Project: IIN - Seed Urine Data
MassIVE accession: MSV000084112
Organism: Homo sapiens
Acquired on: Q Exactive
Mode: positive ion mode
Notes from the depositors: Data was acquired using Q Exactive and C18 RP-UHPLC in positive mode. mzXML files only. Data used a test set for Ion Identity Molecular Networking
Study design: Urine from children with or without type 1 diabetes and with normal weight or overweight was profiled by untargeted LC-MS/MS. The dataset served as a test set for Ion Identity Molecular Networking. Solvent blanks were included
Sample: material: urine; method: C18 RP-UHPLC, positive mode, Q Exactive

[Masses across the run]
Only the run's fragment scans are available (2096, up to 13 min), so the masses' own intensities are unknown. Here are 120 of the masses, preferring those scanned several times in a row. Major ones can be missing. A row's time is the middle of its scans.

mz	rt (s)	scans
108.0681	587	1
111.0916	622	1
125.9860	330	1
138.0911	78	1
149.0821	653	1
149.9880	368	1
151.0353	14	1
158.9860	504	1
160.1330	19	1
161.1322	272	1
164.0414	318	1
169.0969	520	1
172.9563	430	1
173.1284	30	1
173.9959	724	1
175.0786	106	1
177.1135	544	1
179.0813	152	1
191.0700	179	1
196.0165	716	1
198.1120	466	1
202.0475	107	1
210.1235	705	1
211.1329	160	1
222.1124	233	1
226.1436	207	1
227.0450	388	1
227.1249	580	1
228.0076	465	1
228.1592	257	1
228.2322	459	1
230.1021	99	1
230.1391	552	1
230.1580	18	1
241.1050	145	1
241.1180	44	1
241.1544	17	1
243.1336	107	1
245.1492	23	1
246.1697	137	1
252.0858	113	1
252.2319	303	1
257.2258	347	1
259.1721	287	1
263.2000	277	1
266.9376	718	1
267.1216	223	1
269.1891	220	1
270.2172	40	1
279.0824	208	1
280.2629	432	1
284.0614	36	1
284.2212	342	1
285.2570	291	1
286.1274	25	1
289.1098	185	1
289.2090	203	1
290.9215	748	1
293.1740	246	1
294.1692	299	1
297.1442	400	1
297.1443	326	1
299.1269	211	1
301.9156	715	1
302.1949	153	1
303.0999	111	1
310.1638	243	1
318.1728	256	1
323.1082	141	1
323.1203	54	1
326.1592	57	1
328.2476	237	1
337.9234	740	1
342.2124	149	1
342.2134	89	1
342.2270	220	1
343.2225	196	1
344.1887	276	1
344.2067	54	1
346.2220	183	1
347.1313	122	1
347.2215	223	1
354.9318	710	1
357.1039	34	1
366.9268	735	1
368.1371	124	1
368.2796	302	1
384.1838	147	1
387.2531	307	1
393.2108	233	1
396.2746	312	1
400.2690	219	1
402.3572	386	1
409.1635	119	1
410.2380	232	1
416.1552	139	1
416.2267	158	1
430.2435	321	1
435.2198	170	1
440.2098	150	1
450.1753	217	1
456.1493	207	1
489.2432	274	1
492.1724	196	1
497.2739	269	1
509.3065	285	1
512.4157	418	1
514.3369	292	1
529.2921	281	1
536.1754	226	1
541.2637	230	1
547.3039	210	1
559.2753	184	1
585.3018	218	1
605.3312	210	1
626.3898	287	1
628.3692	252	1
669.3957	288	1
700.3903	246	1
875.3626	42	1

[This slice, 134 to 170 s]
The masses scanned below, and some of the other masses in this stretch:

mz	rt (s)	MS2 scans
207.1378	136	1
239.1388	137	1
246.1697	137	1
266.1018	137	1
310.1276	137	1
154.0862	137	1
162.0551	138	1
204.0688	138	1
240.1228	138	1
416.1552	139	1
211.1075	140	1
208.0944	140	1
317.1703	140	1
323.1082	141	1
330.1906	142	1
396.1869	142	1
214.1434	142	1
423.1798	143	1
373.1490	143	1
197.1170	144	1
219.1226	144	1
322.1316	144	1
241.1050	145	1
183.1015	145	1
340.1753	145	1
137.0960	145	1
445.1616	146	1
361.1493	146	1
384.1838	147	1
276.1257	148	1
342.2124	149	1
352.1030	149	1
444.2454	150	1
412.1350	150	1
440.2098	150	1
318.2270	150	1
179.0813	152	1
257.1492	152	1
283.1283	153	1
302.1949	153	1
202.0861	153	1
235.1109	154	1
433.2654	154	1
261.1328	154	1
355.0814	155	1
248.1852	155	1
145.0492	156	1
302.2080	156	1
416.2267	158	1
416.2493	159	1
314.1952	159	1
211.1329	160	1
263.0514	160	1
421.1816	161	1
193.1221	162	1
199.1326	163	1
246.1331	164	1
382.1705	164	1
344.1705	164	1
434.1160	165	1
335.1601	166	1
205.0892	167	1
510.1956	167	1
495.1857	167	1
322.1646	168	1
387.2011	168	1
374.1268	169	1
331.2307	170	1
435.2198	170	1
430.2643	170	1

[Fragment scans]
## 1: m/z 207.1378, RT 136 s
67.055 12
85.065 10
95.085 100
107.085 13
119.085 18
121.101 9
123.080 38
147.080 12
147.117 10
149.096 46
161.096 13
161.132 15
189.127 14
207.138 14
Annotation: The ion is C13H19O2+.
Assigned peaks:
67.055 = C5H7+
85.065 = C5H9O+
95.085 = C7H11+
107.085 = C8H11+
119.085 = C9H11+ (C4H8O2 lost)
121.101 = C9H13+ (C4H6O2 lost)
123.080 = C8H11O+ (C5H8O lost)
147.080 = C10H11O+ (C3H8O lost)
147.117 = C11H15+ (C2H4O2 lost)
149.096 = C10H13O+ (C3H6O lost)
161.096 = C11H13O+ (C2H6O lost)
161.132 = C12H17+ (CH2O2 lost)
189.127 = C13H17O+ (H2O lost)
207.138 = C13H19O2+ precursor

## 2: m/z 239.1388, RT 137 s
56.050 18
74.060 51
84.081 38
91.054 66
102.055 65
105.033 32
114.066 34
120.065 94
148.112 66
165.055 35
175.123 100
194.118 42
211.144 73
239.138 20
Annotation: Ion formula probably C12H19N2O3+.
Assigned peaks:
56.050 = C3H6N+
74.060 = C3H8NO+
84.081 = C5H10N+
91.054 = C7H7+
102.055 = C4H8NO2+
105.033 = C7H5O+
120.065 = C4H10NO3+
148.112 = C10H14N+ (C2H5NO3 lost)
165.055 = C9H9O3+ (C3H10N2 lost)
175.123 = C11H15N2+ (CH2O2 + H2O lost)
194.118 = C11H16NO2+ (CH3NO lost)
211.144 = C11H19N2O2+ (CO lost)
239.138 = C12H19N2O3+ precursor

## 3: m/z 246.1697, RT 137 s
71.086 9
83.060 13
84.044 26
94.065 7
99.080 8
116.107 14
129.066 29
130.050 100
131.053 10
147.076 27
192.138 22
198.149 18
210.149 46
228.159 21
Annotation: The ion is C12H24NO4+.
Assigned peaks:
71.086 = C5H11+
84.044 = C4H6NO+
94.065 = C6H8N+
99.080 = C6H11O+
116.107 = C6H14NO+
130.050 = C5H8NO3+
192.138 = C12H18NO+ (3 H2O lost)
198.149 = C11H20NO2+ (CH4O2 lost)
210.149 = C12H20NO2+ (2 H2O lost)
228.159 = C12H22NO3+ (H2O lost)

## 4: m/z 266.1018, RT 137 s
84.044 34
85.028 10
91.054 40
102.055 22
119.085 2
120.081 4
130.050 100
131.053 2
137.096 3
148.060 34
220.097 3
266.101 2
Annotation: Putatively N-Phenylacetylglutamic acid (C13H15NO5, [M+H]+): O=C(O)CCC(NC(=O)Cc1ccccc1)C(=O)O. Class: Carboxylic acids and derivatives.
Assigned peaks:
84.044 = C4H6NO+
85.028 = C4H5O2+
91.054 = C7H7+ benzyl/tropylium
102.055 = C4H8NO2+
130.050 = C5H8NO3+
148.060 = C5H10NO4+ (*NC(CCC(=O)O)C(=O)O)
220.097 = C12H14NO3+ (CH2O2 lost)
266.101 = C13H16NO5+ precursor

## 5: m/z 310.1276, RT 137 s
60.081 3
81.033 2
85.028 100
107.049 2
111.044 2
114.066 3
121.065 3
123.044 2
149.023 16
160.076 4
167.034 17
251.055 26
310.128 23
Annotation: The ion is C15H20NO6+.
Assigned peaks:
85.028 = C4H5O2+
149.023 = C8H5O3+
160.076 = C10H10NO+
167.034 = C8H7O4+
251.055 = C12H11O6+ (C3H9N lost)
310.128 = C15H20NO6+ precursor

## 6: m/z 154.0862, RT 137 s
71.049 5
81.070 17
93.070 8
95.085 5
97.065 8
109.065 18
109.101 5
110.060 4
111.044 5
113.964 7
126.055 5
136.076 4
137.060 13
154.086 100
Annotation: Ion formula probably C8H12NO2+.
Assigned peaks:
71.049 = C4H7O+ (C4H5NO lost)
81.070 = C6H9+ (C2H3NO2 lost)
93.070 = C7H9+ (CH3NO2 lost)
95.085 = C7H11+ (CHNO2 lost)
97.065 = C6H9O+ (C2H3NO lost)
109.065 = C7H9O+ (CH3NO lost)
110.060 = C6H8NO+ (C2H4O lost)
111.044 = C6H7O2+ (C2H5N lost)
126.055 = C6H8NO2+ (C2H4 lost)
136.076 = C8H10NO+ (H2O lost)
137.060 = C8H9O2+ (NH3 lost)
154.086 = C8H12NO2+ precursor

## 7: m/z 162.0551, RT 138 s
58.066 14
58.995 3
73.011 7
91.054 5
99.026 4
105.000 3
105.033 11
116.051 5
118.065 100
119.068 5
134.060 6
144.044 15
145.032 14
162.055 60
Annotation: C9H8NO2+; most likely C9H7NO2 as [M+H]+. No structure assigned.
Assigned peaks:
91.054 = C7H7+ (C2HNO2 lost)
105.033 = C7H5O+ (C2H3NO lost)
118.065 = C8H8N+ (CO2 lost)
134.060 = C8H8NO+ (CO lost)
144.044 = C9H6NO+ (H2O lost)
162.055 = C9H8NO2+ precursor

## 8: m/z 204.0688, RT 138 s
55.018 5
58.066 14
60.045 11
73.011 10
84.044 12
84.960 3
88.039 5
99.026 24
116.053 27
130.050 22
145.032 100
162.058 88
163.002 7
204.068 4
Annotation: The ion is C8H14NO3S+.
Assigned peaks:
55.018 = C3H3O+
58.066 = C3H8N+
60.045 = C2H6NO+
73.011 = C3H5S+
84.044 = C4H6NO+
88.039 = C3H6NO2+
99.026 = C5H7S+
116.053 = C5H10NS+ (C3H4O3 lost)
130.050 = C5H8NO3+ (C3H6S lost)
145.032 = C6H9O2S+ (C2H5NO lost)
162.058 = C6H12NO2S+ (C2H2O lost)
204.068 = C8H14NO3S+ precursor

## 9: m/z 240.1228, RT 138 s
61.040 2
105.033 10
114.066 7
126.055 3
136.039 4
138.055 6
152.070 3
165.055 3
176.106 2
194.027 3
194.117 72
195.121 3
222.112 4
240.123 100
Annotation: C12H18NO4+; most likely C12H17NO4 as [M+H]+. No structure assigned. Class: Carboxylic acids and derivatives.
Candidates for C12H17NO4 [M+H]+, with the chance of each:
CC(C)CC(Nc1ccc(O)c(O)c1)C(=O)O (in silico), p=0.13
2-(3,4-dihydroxyanilino)-2,3-dimethylbutanoic acid, CC(C)C(C)(Nc1ccc(O)c(O)c1)C(=O)O, p=0.03
none of these, p=0.84
Assigned peaks:
105.033 = C7H5O+
136.039 = C7H6NO2+
138.055 = C7H8NO2+
152.070 = C8H10NO2+ (C4H8O2 lost)
194.117 = C11H16NO2+ (CH2O2 lost)
222.112 = C12H16NO3+ (H2O lost)
240.123 = C12H18NO4+ precursor

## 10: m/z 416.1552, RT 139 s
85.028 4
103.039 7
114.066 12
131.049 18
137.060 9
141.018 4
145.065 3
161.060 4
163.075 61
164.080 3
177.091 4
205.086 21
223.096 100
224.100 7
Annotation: C18H26NO10+; most likely C18H22O10 as [M+NH4]+. No structure assigned. Class: Organooxygen compounds.
Candidates for C18H22O10 [M+NH4]+, with the chance of each:
COc1cc(CC2CCC(=O)O2)ccc1OC1OC(C(=O)O)C(O)C(O)C1O, p=0.25
COc1ccc(CC2CCC(=O)O2)cc1OC1OC(C(=O)O)C(O)C(O)C1O, p=0.07
none of these, p=0.68
Assigned peaks:
103.039 = C4H7O3+
131.049 = C9H7O+
137.060 = C8H9O2+
163.075 = C10H11O2+
205.086 = C12H13O3+
223.096 = C12H15O4+

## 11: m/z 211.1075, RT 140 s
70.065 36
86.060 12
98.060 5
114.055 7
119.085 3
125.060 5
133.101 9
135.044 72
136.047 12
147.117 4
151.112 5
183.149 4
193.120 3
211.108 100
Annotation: C10H15N2O3+; most likely C10H14N2O3 as [M+H]+. No structure assigned. Class: Carboxylic acids and derivatives.
Candidates for C10H14N2O3 [M+H]+, with the chance of each:
Cyclic-Pro-hyp, O=C1C2CC(O)CN2C(=O)C2CCCN12, p=0.35
none of these, p=0.65
Assigned peaks:
70.065 = C4H8N+
86.060 = C4H8NO+
98.060 = C5H8NO+
114.055 = C5H8NO2+ (C5H7NO lost)
119.085 = C9H11+ (CH4N2O3 lost)
125.060 = C7H9O2+ (C3H6N2O lost)
135.044 = C8H7O2+ (C2H8N2O lost)
211.108 = C10H15N2O3+ precursor

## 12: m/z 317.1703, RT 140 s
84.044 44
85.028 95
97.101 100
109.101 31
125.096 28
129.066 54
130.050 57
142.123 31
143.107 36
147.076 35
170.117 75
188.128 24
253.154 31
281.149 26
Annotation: C14H25N2O6+; most likely C14H24N2O6 as [M+H]+. No structure assigned. Class: Carboxylic acids and derivatives.
Assigned peaks:
84.044 = C4H6NO+
85.028 = C4H5O2+
97.101 = C7H13+
109.101 = C8H13+
125.096 = C8H13O+
129.066 = C5H9N2O2+
130.050 = C5H8NO3+
142.123 = C8H16NO+
143.107 = C8H15O2+
147.076 = C5H11N2O3+
170.117 = C9H16NO2+
188.128 = C9H18NO3+
253.154 = C13H21N2O3+ (CH2O2 + H2O lost)
281.149 = C14H21N2O4+ (2 H2O lost)

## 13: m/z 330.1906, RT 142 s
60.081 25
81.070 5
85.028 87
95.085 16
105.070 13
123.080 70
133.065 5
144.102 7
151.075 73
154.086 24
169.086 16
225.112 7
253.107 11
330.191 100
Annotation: CAR 9:2;O2, C16H27NO6, [M+H]+; acylcarnitine by its class-specific fragments.
Assigned peaks:
60.081 = C3H10N+
81.070 = C6H9+
85.028 = C4H5O2+
95.085 = C7H11+
105.070 = C8H9+
123.080 = C8H11O+
133.065 = C9H9O+
144.102 = C7H14NO2+
151.075 = C9H11O2+
154.086 = C8H12NO2+
169.086 = C9H13O3+
225.112 = C12H17O4+
253.107 = C13H17O5+
330.191 = C16H28NO6+ precursor

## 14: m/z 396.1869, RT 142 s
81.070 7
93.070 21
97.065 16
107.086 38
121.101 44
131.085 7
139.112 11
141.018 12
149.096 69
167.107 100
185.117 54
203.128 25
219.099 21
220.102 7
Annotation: C16H30NO10+; most likely C16H26O10 as [M+NH4]+. No structure assigned.
Assigned peaks:
81.070 = C6H9+
93.070 = C7H9+
97.065 = C6H9O+
107.086 = C8H11+
121.101 = C9H13+
131.085 = C10H11+
139.112 = C9H15O+
141.018 = C6H5O4+
149.096 = C10H13O+
167.107 = C10H15O2+
185.117 = C10H17O3+
203.128 = C10H19O4+

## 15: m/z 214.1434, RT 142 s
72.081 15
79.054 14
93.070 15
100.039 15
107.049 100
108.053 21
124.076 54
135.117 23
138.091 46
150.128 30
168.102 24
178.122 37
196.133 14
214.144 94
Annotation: The ion is C11H20NO3+.
Assigned peaks:
72.081 = C4H10N+
79.054 = C6H7+
93.070 = C7H9+
100.039 = C4H6NO2+
107.049 = C7H7O+
124.076 = C7H10NO+ (C4H10O2 lost)
135.117 = C10H15+ (CH5NO3 lost)
138.091 = C8H12NO+ (C3H8O2 lost)
150.128 = C10H16N+ (CH2O2 + H2O lost)
168.102 = C9H14NO2+ (C2H6O lost)
178.122 = C11H16NO+ (2 H2O lost)
196.133 = C11H18NO2+ (H2O lost)
214.144 = C11H20NO3+ precursor

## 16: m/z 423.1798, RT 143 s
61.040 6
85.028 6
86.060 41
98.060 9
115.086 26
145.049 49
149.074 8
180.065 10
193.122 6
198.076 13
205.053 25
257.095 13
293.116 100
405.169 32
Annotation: [M+H]+ of C17H30N2O8S; best candidate, uncertain: CC(C)(CO)C(O)C(=O)NCCC(=O)NCCSC(=O)CC(O)CCC(=O)O.
Candidates for C17H30N2O8S [M+H]+, with the chance of each:
CC(C)(CO)C(O)C(=O)NCCC(=O)NCCSC(=O)CC(O)CCC(=O)O, p=0.66
none of these, p=0.34
Assigned peaks:
85.028 = C4H5O2+
86.060 = C4H8NO+
98.060 = C5H8NO+
115.086 = C5H11N2O+
145.049 = C6H9O4+
149.074 = C5H13N2OS+
180.065 = C9H10NO3+
193.122 = C12H17O2+
198.076 = C9H12NO4+
205.053 = C8H13O4S+
257.095 = C11H17N2O3S+
293.116 = C11H21N2O5S+
405.169 = C17H29N2O7S+ (H2O lost)

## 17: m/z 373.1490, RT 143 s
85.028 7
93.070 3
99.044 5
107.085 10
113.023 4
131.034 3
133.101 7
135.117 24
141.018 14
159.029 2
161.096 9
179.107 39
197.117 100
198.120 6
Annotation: C17H25O9+; most likely C17H24O9 as [M+H]+. No structure assigned.
Candidates for C17H24O9 [M+H]+, with the chance of each:
CC1(C)CC(OC2OC(C(=O)O)C(O)C(O)C2O)CC2(C)OC(=O)C=C12 (in silico), p=0.18
none of these, p=0.82
Assigned peaks:
85.028 = C4H5O2+
99.044 = C5H7O2+
107.085 = C8H11+
133.101 = C10H13+
135.117 = C10H15+
141.018 = C6H5O4+
161.096 = C11H13O+
179.107 = C11H15O2+
197.117 = C11H17O3+

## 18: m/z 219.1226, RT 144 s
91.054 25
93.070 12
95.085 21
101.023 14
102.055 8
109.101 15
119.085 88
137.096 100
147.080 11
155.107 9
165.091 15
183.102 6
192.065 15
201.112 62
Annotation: C10H19O5+; most likely C10H18O5 as [M+H]+. No structure assigned. Class: Hydroxy acids and derivatives.
Assigned peaks:
91.054 = C7H7+
93.070 = C7H9+
95.085 = C7H11+
101.023 = C4H5O3+
109.101 = C8H13+
119.085 = C9H11+
137.096 = C9H13O+
147.080 = C10H11O+
155.107 = C9H15O2+ (CH2O2 + H2O lost)
165.091 = C10H13O2+ (3 H2O lost)
183.102 = C10H15O3+ (2 H2O lost)
201.112 = C10H17O4+ (H2O lost)

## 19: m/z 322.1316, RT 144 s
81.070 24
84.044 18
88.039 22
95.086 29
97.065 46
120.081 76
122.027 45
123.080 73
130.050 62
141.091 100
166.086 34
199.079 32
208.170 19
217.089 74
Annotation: C13H24NO6S+; most likely C13H23NO6S as [M+H]+. No structure assigned.
Assigned peaks:
81.070 = C6H9+
84.044 = C4H6NO+
88.039 = C3H6NO2+
95.086 = C7H11+
97.065 = C6H9O+
120.081 = C8H10N+
122.027 = C3H8NO2S+
123.080 = C8H11O+
130.050 = C5H8NO3+
141.091 = C8H13O2+
166.086 = C9H12NO2+
199.079 = C10H15O2S+
217.089 = C10H17O3S+

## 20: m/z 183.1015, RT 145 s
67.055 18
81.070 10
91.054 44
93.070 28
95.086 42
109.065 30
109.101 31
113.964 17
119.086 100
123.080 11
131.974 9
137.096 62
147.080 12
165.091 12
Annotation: Comes out with scan 18, and together they fit one molecule, C10H18O5, as [M+H]+ there and [M+H-2H2O]+ here. That would make the ion C10H15O3+.
Assigned peaks:
67.055 = C5H7+
81.070 = C6H9+
91.054 = C7H7+ (C3H8O3 lost)
93.070 = C7H9+ (C3H6O3 lost)
95.086 = C7H11+ (C3H4O3 lost)
109.065 = C7H9O+ (C3H6O2 lost)
109.101 = C8H13+ (C2H2O3 lost)
119.086 = C9H11+ (CH2O2 + H2O lost)
123.080 = C8H11O+ (C2H4O2 lost)
137.096 = C9H13O+ (CH2O2 lost)
147.080 = C10H11O+ (2 H2O lost)
165.091 = C10H13O2+ (H2O lost)

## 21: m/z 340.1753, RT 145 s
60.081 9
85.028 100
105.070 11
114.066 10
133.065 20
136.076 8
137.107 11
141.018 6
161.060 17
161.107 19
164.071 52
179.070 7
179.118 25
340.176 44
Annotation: C17H26NO6+; most likely C17H25NO6 as [M+H]+. No structure assigned. Class: Fatty Acyls.
Assigned peaks:
60.081 = C3H10N+
85.028 = C4H5O2+
105.070 = C8H9+
133.065 = C9H9O+
136.076 = C8H10NO+
141.018 = C6H5O4+
161.060 = C10H9O2+
164.071 = C9H10NO2+
179.070 = C10H11O3+
340.176 = C17H26NO6+ precursor

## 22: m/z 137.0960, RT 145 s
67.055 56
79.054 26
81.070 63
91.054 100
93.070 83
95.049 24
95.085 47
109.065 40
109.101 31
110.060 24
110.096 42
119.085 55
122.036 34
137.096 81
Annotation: The ion is C9H13O+.
Assigned peaks:
67.055 = C5H7+ (C4H6O lost)
79.054 = C6H7+ (C3H6O lost)
81.070 = C6H9+ (C3H4O lost)
91.054 = C7H7+ (C2H6O lost)
93.070 = C7H9+ (C2H4O lost)
95.049 = C6H7O+ (C3H6 lost)
95.085 = C7H11+ (C2H2O lost)
109.065 = C7H9O+ (C2H4 lost)
109.101 = C8H13+ (CO lost)
119.085 = C9H11+ (H2O lost)
137.096 = C9H13O+ precursor

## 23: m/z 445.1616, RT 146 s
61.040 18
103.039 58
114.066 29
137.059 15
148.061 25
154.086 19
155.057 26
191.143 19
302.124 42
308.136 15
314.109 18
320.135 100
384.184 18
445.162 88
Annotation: Appears at about the same time as scan 16, and the two masses fit one molecule, C17H30N2O8S, as [M+H]+ there and [M+Na]+ here. [M+Na]+ of C17H30N2O8S; best candidate, uncertain: CC(C)(CO)C(O)C(=O)NCCC(=O)NCCSC(=O)CC(O)CCC(=O)O. This ion alone may not settle the call.
Assigned peaks:
103.039 = C4H7O3+
137.059 = C8H9O2+
154.086 = C8H12NO2+
191.143 = C13H19O+
302.124 = C13H20NO7+
308.136 = C15H20N2O5+•
320.135 = C13H22NO8+
445.162 = C17H30N2NaO8S+ precursor

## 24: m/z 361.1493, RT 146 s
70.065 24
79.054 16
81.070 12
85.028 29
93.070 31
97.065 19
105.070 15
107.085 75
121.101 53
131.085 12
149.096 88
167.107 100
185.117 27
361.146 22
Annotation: Appears at about the same time as scan 14, and the two masses fit one molecule, C16H26O10, as [M+NH4]+ there and [M+H-H2O]+ here. Without that clue: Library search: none. Formula: undetermined. Losses from the precursor: C6H8O6 to 185.117. Low-mass fragments fit 149.096 C10H13O+, 131.085 C10H11+, 121.101 C9H13+, 107.085 C8H11+, 105.070 C8H9+, 97.065 C6H9O+, 93.070 C7H9+, 85.028 C4H5O2+, 81.070 C6H9+, 79.054 C6H7+, 70.065 C4H8N+.

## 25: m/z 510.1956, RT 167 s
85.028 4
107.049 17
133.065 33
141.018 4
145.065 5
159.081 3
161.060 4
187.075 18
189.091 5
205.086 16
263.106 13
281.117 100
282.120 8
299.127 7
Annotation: C24H32NO11+; most likely C24H28O11 as [M+NH4]+. No structure assigned. Class: Lignan glycosides.
Assigned peaks:
85.028 = C4H5O2+
107.049 = C7H7O+
133.065 = C9H9O+
145.065 = C10H9O+
187.075 = C12H11O2+
189.091 = C12H13O2+
205.086 = C12H13O3+
263.106 = C18H15O2+
281.117 = C18H17O3+
299.127 = C18H19O4+

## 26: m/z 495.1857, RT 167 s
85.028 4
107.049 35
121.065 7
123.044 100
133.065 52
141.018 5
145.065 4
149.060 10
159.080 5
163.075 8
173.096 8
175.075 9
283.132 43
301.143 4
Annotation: C24H31O11+; most likely C24H30O11 as [M+H]+. No structure assigned.
Assigned peaks:
107.049 = C7H7O+
121.065 = C8H9O+
123.044 = C7H7O2+
133.065 = C9H9O+
141.018 = C6H5O4+
145.065 = C10H9O+
149.060 = C9H9O2+
159.080 = C11H11O+
163.075 = C10H11O2+
173.096 = C12H13O+
175.075 = C11H11O2+
283.132 = C18H19O3+

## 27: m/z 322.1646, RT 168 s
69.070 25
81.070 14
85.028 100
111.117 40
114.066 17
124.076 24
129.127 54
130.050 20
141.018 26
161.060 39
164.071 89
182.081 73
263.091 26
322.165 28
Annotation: The ion is C17H24NO5+.
Assigned peaks:
69.070 = C5H9+
81.070 = C6H9+
85.028 = C4H5O2+
111.117 = C8H15+
124.076 = C7H10NO+
129.127 = C8H17O+
130.050 = C5H8NO3+
141.018 = C6H5O4+
161.060 = C10H9O2+
164.071 = C9H10NO2+
182.081 = C9H12NO3+
263.091 = C14H15O5+ (C3H9N lost)
322.165 = C17H24NO5+ precursor

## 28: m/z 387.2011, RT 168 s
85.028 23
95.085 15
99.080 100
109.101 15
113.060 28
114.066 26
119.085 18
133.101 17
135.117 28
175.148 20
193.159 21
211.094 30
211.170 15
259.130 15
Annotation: The ion is C19H31O8+.
Assigned peaks:
85.028 = C4H5O2+
95.085 = C7H11+
99.080 = C6H11O+
109.101 = C8H13+
113.060 = C6H9O2+
119.085 = C9H11+
133.101 = C10H13+
135.117 = C10H15+
175.148 = C13H19+
193.159 = C13H21O+
211.170 = C13H23O2+

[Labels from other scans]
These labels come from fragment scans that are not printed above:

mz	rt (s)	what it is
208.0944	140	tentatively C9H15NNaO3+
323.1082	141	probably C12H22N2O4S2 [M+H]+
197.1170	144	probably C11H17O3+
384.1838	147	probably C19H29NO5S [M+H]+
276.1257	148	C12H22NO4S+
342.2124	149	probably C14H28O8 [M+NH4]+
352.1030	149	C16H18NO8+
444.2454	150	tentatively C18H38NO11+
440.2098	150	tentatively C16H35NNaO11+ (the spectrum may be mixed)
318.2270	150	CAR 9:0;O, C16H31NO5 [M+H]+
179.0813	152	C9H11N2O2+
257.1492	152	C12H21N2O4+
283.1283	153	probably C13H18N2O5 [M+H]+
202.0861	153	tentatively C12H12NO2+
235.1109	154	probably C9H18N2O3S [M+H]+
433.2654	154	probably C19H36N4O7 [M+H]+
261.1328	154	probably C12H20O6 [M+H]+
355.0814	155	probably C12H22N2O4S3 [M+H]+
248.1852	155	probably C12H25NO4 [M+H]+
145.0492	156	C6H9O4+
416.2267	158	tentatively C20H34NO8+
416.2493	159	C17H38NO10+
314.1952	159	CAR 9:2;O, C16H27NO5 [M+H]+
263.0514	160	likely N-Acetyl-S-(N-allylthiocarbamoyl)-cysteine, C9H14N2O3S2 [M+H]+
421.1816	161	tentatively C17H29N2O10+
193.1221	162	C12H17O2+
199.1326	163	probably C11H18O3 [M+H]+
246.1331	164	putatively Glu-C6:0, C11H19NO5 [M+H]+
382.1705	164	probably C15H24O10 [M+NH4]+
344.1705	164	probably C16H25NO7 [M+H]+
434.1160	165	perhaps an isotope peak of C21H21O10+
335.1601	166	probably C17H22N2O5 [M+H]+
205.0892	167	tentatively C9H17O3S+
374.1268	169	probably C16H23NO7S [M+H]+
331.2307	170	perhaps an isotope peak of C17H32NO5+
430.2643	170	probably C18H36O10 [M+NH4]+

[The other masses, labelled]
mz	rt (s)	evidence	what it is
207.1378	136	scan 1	C13H19O2+
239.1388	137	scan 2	tentatively C12H19N2O3+
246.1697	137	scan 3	C12H24NO4+
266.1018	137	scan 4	putatively N-Phenylacetylglutamic acid, C13H15NO5 [M+H]+
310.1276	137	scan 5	C15H20NO6+
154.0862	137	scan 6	tentatively C8H12NO2+
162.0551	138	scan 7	probably C9H7NO2 [M+H]+
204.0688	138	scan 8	C8H14NO3S+
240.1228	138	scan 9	probably C12H17NO4 [M+H]+
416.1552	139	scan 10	probably C18H22O10 [M+NH4]+
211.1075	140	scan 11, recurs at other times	probably C10H14N2O3 [M+H]+ (perhaps background, or a peak's tail)
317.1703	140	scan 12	probably C14H24N2O6 [M+H]+
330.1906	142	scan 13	CAR 9:2;O2, C16H27NO6 [M+H]+
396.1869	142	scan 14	probably C16H26O10 [M+NH4]+
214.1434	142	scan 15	C11H20NO3+
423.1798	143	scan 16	tentatively CC(C)(CO)C(O)C(=O)NCCC(=O)NCCSC(=O)CC(O)CCC(=O)O, C17H30N2O8S [M+H]+
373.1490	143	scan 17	probably C17H24O9 [M+H]+
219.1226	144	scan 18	probably C10H18O5 [M+H]+
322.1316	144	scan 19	probably C13H23NO6S [M+H]+
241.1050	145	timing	probably [M+Na]+ of the molecule that gives 219.1226 (C10H18O5)
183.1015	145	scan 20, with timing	probably [M+H-2H2O]+ of the molecule that gives 219.1226 (C10H18O5)
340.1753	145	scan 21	probably C17H25NO6 [M+H]+
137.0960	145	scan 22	C9H13O+
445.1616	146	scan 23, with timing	probably [M+Na]+ of the molecule that gives 423.1798 (C17H30N2O8S)
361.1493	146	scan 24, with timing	probably [M+H-H2O]+ of the molecule that gives 396.1869 (C16H26O10)
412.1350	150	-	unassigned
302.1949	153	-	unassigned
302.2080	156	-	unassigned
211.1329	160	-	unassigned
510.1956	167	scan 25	probably C24H28O11 [M+NH4]+
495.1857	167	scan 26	probably C24H30O11 [M+H]+
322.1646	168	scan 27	C17H24NO5+
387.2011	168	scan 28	C19H31O8+
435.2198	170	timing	probably [M+Na]+ of the molecule that gives 430.2643 (C18H36O10)

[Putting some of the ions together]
- At 142 s, 2 masses probably come from one molecule, C16H26O10: 396.1869 [M+NH4]+ and 361.1493 [M+H-H2O]+.
- At 143 s, 2 masses probably come from one molecule, tentatively CC(C)(CO)C(O)C(=O)NCCC(=O)NCCSC(=O)CC(O)CCC(=O)O (C17H30N2O8S): 423.1798 [M+H]+ and 445.1616 [M+Na]+.
- At 144 s, 3 masses probably come from one molecule, C10H18O5: 219.1226 [M+H]+, 241.1050 [M+Na]+ and 183.1015 [M+H-2H2O]+.
- At 170 s, 2 masses probably come from one molecule, C18H36O10: 430.2643 [M+NH4]+ and 435.2198 [M+Na]+.